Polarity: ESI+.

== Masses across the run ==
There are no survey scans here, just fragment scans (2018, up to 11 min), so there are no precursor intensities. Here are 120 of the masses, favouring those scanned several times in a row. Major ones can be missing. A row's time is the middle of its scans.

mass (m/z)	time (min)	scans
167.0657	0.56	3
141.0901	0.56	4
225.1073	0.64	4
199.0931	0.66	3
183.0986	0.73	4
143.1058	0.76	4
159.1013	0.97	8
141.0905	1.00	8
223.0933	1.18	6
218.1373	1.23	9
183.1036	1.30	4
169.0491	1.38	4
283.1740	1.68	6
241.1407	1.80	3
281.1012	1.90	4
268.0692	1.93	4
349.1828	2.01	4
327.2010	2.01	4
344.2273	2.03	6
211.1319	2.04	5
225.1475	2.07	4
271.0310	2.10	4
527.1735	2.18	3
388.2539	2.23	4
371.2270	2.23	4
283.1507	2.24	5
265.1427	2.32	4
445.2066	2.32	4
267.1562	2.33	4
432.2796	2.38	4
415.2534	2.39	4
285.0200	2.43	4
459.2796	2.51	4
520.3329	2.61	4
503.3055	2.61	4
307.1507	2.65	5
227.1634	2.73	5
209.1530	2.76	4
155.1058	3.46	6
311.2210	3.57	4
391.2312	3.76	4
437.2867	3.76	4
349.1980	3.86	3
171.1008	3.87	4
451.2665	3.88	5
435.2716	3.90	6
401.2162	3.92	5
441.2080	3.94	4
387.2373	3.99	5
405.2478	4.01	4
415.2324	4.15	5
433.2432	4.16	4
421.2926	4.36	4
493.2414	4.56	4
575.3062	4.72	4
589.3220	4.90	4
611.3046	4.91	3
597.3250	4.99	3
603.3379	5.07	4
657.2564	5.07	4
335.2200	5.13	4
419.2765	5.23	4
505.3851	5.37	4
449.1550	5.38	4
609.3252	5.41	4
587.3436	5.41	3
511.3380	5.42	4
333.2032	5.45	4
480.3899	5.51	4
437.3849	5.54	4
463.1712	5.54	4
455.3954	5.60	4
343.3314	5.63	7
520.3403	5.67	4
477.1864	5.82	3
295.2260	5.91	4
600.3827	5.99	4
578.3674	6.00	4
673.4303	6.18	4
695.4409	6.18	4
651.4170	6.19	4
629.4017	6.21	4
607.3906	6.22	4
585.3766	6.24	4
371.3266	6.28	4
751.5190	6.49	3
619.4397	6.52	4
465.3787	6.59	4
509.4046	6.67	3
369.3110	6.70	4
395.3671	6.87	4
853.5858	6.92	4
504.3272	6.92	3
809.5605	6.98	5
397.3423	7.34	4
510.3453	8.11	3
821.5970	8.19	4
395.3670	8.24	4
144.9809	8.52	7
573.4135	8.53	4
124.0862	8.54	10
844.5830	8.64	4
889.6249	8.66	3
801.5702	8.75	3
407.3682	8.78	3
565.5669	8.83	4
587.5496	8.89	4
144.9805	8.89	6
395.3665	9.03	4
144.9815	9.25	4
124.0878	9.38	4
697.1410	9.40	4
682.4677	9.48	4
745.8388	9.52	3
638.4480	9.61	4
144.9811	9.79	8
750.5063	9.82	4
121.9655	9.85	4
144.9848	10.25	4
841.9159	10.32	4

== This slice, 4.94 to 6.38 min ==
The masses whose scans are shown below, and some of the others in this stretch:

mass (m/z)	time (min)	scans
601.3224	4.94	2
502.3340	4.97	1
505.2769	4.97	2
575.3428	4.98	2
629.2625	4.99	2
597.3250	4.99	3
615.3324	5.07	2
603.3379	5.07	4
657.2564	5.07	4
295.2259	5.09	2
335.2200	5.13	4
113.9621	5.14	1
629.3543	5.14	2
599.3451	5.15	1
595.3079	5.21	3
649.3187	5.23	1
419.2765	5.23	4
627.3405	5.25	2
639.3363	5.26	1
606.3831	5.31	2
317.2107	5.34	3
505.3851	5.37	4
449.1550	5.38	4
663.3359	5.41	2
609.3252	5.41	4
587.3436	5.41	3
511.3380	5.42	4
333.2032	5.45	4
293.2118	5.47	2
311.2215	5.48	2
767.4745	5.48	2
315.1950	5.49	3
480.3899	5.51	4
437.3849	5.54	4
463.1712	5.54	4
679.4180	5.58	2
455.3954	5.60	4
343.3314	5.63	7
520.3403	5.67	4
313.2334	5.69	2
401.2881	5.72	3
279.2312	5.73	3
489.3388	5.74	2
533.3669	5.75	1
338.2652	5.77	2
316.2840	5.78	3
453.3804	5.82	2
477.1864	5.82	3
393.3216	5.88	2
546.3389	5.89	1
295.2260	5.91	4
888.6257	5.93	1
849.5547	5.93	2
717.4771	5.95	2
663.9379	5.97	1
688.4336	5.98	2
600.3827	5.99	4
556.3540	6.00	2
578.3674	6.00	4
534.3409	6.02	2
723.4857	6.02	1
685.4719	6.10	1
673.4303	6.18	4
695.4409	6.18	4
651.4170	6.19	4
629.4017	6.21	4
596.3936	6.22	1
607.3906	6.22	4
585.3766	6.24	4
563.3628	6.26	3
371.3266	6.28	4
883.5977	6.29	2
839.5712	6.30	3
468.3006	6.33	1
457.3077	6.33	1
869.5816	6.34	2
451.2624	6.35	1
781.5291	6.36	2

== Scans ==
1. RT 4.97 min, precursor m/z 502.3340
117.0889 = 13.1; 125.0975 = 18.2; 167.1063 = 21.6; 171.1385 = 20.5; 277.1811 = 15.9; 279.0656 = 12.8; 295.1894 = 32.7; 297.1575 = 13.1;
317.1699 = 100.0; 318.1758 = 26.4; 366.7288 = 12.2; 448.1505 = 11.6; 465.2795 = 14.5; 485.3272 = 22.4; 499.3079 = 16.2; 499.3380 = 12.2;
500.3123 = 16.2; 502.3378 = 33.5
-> No confident match or formula.

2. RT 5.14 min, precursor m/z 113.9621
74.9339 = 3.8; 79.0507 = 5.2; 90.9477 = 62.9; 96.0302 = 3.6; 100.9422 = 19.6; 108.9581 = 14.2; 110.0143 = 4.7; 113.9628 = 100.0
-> Reads as inorganic or metal-containing ion. A better scan would help confirm this. Estimated probability 0.74.

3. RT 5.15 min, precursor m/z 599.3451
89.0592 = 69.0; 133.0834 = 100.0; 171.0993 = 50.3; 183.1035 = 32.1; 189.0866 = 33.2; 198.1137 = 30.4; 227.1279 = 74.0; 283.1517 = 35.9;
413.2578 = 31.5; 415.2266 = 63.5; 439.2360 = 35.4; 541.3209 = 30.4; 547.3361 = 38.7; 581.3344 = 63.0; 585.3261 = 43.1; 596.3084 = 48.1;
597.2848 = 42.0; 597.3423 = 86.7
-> Mass differences fit H2O to 581.3344. Low-mass fragments fit 89.0592 C4H9O2+. Possible markers: 89.0592 (polyethylene glycol unit).

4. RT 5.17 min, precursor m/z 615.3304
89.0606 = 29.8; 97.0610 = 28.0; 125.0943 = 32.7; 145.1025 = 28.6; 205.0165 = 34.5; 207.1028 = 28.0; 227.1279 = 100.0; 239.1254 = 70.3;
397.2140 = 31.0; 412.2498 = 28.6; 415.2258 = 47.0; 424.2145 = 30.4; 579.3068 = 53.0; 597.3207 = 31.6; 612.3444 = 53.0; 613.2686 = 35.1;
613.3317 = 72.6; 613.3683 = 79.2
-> Mass differences fit H2O to 597.3207, 2 H2O to 579.3068, C8H13NO5 to 412.2498.

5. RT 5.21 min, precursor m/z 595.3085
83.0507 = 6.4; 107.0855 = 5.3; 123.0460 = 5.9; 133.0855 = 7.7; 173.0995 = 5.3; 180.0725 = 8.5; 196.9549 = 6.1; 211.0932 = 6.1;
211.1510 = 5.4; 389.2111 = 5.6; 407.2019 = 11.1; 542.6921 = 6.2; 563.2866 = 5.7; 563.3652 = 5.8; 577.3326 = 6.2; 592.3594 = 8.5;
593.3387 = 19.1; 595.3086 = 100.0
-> Tentative composition C30H44N4NaO7+. Another ion of the same compound would help confirm this.

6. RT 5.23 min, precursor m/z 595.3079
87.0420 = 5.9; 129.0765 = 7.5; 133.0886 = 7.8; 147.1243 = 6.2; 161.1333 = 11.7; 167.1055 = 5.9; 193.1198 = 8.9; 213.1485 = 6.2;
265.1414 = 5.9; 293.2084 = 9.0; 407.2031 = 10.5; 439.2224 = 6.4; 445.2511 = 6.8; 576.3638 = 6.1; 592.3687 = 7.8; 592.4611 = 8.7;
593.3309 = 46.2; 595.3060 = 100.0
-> Low-mass fragments fit 147.1243 C5H15N4O+.

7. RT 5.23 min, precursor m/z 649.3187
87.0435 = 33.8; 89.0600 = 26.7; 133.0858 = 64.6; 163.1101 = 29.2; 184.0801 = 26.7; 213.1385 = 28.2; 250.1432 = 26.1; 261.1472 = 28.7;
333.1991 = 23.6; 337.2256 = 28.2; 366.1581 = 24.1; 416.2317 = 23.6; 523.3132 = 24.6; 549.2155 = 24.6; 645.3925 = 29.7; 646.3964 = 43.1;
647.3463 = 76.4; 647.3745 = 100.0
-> Low-mass fragments fit 133.0858 C6H13O3+, 89.0600 C4H9O2+, 87.0435 C4H7O2+. Possible markers: 133.0858 (polyethylene glycol unit), 89.0600 (polyethylene glycol unit).

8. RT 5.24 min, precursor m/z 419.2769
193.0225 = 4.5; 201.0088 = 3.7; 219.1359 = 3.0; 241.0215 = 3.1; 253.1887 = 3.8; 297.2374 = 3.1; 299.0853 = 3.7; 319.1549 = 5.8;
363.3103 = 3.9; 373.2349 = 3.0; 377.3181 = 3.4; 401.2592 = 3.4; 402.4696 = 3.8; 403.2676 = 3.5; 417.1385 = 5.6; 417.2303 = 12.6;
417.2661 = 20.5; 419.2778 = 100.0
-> Tentative composition C25H39O5+. A better scan would help confirm this.

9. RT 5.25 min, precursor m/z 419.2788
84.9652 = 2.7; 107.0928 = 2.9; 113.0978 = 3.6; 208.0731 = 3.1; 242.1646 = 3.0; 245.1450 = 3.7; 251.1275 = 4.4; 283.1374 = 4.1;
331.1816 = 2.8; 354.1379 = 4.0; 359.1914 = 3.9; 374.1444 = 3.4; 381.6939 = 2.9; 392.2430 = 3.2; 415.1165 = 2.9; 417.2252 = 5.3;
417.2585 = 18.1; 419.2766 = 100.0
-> Ion formula C25H39O5+; adduct and structure open. A better scan would help confirm this.

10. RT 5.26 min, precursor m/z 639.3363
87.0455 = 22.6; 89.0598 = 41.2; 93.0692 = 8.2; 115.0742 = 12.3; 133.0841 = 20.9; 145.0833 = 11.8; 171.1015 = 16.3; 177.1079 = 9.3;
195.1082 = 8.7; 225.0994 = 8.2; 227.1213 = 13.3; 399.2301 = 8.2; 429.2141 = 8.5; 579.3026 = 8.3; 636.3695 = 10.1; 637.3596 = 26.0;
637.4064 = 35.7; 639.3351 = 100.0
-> Tentative composition C31H52NaO12+. A better scan would help confirm this.

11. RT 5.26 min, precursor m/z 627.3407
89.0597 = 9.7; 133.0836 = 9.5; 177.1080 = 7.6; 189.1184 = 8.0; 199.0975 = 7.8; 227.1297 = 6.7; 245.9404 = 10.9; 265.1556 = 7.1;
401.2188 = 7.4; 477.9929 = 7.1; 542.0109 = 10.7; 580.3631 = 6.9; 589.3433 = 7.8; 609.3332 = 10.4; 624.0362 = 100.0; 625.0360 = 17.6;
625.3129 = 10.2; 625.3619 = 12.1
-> Low-mass fragments fit 89.0597 C4H9O2+.

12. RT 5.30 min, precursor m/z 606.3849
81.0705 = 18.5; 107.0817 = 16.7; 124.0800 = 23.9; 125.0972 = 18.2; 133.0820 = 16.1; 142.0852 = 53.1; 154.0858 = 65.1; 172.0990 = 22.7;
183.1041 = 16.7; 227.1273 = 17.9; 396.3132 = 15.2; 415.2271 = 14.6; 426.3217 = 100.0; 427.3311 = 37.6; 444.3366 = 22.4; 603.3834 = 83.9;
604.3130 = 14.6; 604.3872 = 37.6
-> Mass differences fit C6H12O6 to 426.3217. Low-mass fragments fit 154.0858 C8H12NO2+, 107.0817 C3H11N2O2+.

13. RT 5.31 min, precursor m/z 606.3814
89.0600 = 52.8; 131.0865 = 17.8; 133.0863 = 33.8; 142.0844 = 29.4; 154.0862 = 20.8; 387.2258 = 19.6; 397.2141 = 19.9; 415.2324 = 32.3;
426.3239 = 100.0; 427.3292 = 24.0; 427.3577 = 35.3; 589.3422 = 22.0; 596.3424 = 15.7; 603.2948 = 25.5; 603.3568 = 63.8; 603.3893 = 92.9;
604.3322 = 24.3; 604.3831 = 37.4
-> Low-mass fragments fit 154.0862 C8H12NO2+, 133.0863 C6H13O3+, 89.0600 C4H9O2+. Possible markers: 133.0863 (polyethylene glycol unit), 89.0600 (polyethylene glycol unit).

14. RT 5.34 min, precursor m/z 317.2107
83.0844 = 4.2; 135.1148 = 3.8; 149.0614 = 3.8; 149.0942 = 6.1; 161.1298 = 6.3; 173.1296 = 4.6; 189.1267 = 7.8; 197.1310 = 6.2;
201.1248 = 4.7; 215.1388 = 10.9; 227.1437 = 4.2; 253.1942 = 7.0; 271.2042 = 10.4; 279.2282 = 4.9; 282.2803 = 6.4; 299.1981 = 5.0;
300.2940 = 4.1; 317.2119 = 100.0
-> C20H29O3+; most likely C20H28O3 as [M+H]+. No structure assigned.

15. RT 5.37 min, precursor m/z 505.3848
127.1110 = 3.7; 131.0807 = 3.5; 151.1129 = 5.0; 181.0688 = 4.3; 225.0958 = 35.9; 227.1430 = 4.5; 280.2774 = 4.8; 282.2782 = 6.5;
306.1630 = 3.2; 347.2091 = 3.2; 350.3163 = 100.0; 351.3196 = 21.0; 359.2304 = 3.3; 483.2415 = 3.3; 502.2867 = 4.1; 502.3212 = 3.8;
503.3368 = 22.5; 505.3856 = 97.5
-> Formula candidates: C26H53N2O7+ 0.12.

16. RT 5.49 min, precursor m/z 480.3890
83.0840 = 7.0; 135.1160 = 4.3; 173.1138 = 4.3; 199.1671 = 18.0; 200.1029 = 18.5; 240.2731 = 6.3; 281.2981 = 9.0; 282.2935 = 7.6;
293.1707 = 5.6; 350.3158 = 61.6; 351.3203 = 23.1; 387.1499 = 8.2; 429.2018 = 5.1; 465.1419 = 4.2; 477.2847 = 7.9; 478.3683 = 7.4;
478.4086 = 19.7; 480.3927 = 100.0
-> Low-mass fragments fit 135.1160 C10H15+.

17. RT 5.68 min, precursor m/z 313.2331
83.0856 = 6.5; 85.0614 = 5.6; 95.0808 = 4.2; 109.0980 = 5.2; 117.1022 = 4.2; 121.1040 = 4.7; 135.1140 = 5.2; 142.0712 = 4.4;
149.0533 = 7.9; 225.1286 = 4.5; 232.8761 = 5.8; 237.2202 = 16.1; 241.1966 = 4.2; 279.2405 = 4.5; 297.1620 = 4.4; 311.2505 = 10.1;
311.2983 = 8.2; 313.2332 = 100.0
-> Tentative composition C16H34NaO4+. Another ion of the same compound would help confirm this.

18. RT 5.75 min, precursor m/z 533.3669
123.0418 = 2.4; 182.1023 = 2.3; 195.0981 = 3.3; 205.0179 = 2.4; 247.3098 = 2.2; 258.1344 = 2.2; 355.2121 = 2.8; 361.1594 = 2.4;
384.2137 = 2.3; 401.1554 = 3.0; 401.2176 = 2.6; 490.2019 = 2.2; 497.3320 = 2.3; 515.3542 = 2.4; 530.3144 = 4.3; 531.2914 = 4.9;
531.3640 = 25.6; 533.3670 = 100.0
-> Tentative composition C26H54NaO9+. Another ion of the same compound would help confirm this.

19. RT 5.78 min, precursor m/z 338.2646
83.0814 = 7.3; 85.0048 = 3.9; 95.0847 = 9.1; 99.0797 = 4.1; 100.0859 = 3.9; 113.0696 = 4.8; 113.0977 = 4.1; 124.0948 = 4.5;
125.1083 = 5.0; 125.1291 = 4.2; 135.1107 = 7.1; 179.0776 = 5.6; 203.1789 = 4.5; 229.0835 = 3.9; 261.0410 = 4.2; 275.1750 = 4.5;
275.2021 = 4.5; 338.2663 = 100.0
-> Tentative composition C18H37NNaO3+. Another ion of the same compound would help confirm this.

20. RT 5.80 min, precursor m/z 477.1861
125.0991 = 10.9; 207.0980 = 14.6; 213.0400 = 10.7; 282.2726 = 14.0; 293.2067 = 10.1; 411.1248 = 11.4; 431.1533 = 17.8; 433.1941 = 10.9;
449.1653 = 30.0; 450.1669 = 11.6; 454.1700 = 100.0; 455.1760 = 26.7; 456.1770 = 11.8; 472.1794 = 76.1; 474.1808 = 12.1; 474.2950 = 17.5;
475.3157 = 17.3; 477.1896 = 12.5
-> Mass differences fit CO2 to 433.1941.

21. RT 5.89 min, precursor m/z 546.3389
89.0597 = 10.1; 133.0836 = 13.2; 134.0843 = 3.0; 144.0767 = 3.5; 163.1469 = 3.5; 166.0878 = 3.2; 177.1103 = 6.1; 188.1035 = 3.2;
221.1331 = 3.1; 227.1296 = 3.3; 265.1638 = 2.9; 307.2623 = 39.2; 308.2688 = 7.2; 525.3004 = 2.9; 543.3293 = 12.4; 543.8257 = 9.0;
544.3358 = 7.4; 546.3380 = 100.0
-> Low-mass fragments fit 89.0597 C4H9O2+. Possible markers: 89.0597 (polyethylene glycol unit).

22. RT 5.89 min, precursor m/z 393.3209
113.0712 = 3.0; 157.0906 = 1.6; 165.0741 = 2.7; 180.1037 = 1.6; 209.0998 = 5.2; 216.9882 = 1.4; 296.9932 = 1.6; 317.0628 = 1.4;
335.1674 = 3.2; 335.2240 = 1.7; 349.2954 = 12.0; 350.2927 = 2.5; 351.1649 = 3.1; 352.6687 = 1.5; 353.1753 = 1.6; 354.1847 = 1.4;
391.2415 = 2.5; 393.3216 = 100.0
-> Ion formula C21H45O6+; adduct and structure open. A better scan would help confirm this.

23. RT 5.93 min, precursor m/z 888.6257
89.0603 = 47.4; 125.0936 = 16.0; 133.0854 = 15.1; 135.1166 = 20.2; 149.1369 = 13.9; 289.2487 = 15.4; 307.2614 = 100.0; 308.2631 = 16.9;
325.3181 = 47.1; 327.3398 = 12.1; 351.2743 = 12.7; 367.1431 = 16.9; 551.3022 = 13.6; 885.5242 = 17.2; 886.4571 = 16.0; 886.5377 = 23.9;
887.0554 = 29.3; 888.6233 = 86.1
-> Low-mass fragments fit 135.1166 C10H15+.

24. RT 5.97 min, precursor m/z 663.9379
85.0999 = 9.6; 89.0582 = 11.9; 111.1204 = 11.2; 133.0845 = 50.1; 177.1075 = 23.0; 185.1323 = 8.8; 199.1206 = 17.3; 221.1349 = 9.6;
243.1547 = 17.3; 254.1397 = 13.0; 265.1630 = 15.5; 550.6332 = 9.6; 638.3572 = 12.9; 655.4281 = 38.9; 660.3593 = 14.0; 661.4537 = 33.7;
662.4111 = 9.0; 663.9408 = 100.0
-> Unknown.

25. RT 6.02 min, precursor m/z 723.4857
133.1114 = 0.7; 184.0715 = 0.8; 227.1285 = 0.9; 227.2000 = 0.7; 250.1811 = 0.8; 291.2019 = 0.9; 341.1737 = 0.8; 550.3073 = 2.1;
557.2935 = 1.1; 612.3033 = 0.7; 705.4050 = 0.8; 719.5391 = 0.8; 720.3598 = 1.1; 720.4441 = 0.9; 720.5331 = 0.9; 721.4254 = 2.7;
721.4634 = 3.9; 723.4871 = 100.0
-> Tentative composition C35H72NaO13+. Another ion of the same compound would help confirm this.

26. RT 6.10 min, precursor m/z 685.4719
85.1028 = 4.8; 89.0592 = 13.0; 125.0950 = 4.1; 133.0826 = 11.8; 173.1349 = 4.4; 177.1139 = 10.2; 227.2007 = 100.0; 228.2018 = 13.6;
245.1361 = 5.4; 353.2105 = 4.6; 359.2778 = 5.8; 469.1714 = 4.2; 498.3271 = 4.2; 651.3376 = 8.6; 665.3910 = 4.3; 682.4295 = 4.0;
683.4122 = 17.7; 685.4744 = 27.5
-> Tentatively CCCCCCCCCCCC(=O)OCCOCCOCCOCCOCCOCCOCCOCCOCCOCCOCCO or a related isomer (C34H68O13, [M+H]+). A better scan would help confirm this. Estimated probability 0.54.
Fragment ions:
- m/z 685.4744 C34H69O13+ (precursor)
- m/z 359.2778 C20H39O5+
- m/z 353.2105 C23H29O3+
- m/z 227.2007 C14H27O2+
- m/z 125.0950 C8H13O+
- m/z 89.0592 C4H9O2+

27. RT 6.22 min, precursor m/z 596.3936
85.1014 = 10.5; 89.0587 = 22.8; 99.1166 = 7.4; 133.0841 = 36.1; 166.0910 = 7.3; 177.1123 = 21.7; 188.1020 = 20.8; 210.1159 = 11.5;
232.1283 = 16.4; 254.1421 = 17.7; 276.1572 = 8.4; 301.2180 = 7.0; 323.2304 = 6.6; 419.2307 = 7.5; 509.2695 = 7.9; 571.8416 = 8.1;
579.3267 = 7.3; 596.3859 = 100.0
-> Low-mass fragments fit 99.1166 C7H15+, 85.1014 C6H13+.

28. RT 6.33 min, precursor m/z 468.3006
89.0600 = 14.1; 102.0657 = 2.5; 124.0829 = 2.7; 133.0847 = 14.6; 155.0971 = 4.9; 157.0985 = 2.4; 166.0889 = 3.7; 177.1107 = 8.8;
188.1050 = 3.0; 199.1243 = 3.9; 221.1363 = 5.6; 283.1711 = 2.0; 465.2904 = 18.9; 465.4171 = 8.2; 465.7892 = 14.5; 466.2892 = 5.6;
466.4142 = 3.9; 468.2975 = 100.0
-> Low-mass fragments fit 102.0657 C3H8N3O+, 89.0600 C4H9O2+. Possible markers: 89.0600 (polyethylene glycol unit).

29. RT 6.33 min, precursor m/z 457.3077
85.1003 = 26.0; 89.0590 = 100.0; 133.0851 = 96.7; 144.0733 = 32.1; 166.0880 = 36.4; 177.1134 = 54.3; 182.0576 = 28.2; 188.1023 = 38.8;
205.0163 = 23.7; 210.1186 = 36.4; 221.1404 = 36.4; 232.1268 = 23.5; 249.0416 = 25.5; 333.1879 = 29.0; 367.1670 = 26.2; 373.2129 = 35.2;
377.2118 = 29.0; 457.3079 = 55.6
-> Low-mass fragments fit 89.0590 C4H9O2+, 85.1003 C6H13+. Possible markers: 89.0590 (polyethylene glycol unit).

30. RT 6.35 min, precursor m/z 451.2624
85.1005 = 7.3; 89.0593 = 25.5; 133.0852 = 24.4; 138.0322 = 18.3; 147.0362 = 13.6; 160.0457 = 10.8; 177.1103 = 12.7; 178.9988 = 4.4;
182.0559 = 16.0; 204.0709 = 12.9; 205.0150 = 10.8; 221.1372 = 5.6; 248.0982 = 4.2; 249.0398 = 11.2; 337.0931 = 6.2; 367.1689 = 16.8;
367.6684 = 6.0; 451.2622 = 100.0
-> Low-mass fragments fit 89.0593 C4H9O2+, 85.1005 C6H13+. Possible markers: 89.0593 (polyethylene glycol unit).

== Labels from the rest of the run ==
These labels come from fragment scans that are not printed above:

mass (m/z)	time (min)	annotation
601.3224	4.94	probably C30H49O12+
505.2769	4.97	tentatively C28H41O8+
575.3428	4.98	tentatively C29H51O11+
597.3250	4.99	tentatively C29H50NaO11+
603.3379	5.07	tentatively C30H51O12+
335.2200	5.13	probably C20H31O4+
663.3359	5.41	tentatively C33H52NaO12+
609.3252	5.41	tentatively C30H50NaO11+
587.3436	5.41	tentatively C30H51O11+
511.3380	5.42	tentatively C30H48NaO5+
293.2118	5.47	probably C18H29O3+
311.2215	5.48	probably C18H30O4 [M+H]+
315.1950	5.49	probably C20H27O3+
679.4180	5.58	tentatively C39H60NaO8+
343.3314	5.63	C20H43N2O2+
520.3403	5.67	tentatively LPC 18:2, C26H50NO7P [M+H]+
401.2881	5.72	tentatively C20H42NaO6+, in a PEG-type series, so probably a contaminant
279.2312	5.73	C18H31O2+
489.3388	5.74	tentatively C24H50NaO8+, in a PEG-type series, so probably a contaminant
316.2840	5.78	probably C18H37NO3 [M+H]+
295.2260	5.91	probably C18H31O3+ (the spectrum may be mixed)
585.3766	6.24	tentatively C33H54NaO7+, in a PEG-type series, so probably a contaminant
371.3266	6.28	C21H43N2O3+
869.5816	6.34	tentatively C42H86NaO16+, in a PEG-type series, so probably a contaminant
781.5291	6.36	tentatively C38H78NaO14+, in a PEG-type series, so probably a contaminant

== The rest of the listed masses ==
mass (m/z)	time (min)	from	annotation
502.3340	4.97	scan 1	no label
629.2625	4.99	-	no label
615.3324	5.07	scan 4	no label
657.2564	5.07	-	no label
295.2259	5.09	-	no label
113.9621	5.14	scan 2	probably an inorganic or metal-containing ion
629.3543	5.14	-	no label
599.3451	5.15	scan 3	no label
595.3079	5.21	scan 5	tentatively C30H44N4NaO7+
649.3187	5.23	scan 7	no label
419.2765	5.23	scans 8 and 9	tentatively C25H39O5+
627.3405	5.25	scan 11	no label
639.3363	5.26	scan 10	tentatively C31H52NaO12+
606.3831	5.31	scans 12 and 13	no label
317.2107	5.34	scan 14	probably C20H28O3 [M+H]+
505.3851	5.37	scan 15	no label
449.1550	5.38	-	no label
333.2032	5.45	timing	probably [M+Na]+ of the molecule that gives 311.2215 (C18H30O4)
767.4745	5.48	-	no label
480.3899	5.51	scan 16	no label
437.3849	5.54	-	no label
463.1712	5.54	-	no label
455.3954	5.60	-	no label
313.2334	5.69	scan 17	tentatively C16H34NaO4+, in a PEG-type series, so probably a contaminant
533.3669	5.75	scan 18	tentatively C26H54NaO9+
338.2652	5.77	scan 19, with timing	probably [M+Na]+ of the molecule that gives 316.2840 (C18H37NO3)
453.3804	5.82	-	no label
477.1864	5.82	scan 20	no label
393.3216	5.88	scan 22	probably C21H45O6+
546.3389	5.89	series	probably an ethoxylated polymer, one of a series with steps of C2H4O
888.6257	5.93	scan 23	no label
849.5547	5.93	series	probably an ethoxylated polymer, one of a series with steps of C2H4O
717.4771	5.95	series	probably an ethoxylated polymer, one of a series with steps of C2H4O
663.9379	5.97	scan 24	no label
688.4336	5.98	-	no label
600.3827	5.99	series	probably an ethoxylated polymer, one of a series with steps of C2H4O
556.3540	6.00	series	probably an ethoxylated polymer, one of a series with steps of C2H4O
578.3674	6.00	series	probably an ethoxylated polymer, one of a series with steps of C2H4O
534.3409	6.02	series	probably an ethoxylated polymer, one of a series with steps of C2H4O
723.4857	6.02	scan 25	tentatively C35H72NaO13+
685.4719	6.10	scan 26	tentatively CCCCCCCCCCCC(=O)OCCOCCOCCOCCOCCOCCOCCOCCOCCOCCOCCO or an isomer, C34H68O13 [M+H]+, usually a lab contaminant
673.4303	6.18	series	probably an ethoxylated polymer, one of a series with steps of C2H4O
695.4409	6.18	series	probably an ethoxylated polymer, one of a series with steps of C2H4O
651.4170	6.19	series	probably an ethoxylated polymer, one of a series with steps of C2H4O
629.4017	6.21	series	probably an ethoxylated polymer, one of a series with steps of C2H4O
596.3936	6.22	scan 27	no label
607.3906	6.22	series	probably an ethoxylated polymer, one of a series with steps of C2H4O
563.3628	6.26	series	probably an ethoxylated polymer, one of a series with steps of C2H4O
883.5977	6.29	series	probably an ethoxylated polymer, one of a series with steps of C2H4O
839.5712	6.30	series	probably an ethoxylated polymer, one of a series with steps of C2H4O
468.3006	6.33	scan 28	no label
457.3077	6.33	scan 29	no label
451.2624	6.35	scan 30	no label

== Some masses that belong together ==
- At 5.48 min, 2 masses probably come from one molecule, C18H30O4: 311.2215 [M+H]+ and 333.2032 [M+Na]+.
- At 5.78 min, 2 masses probably come from one molecule, C18H37NO3: 316.2840 [M+H]+ and 338.2652 [M+Na]+.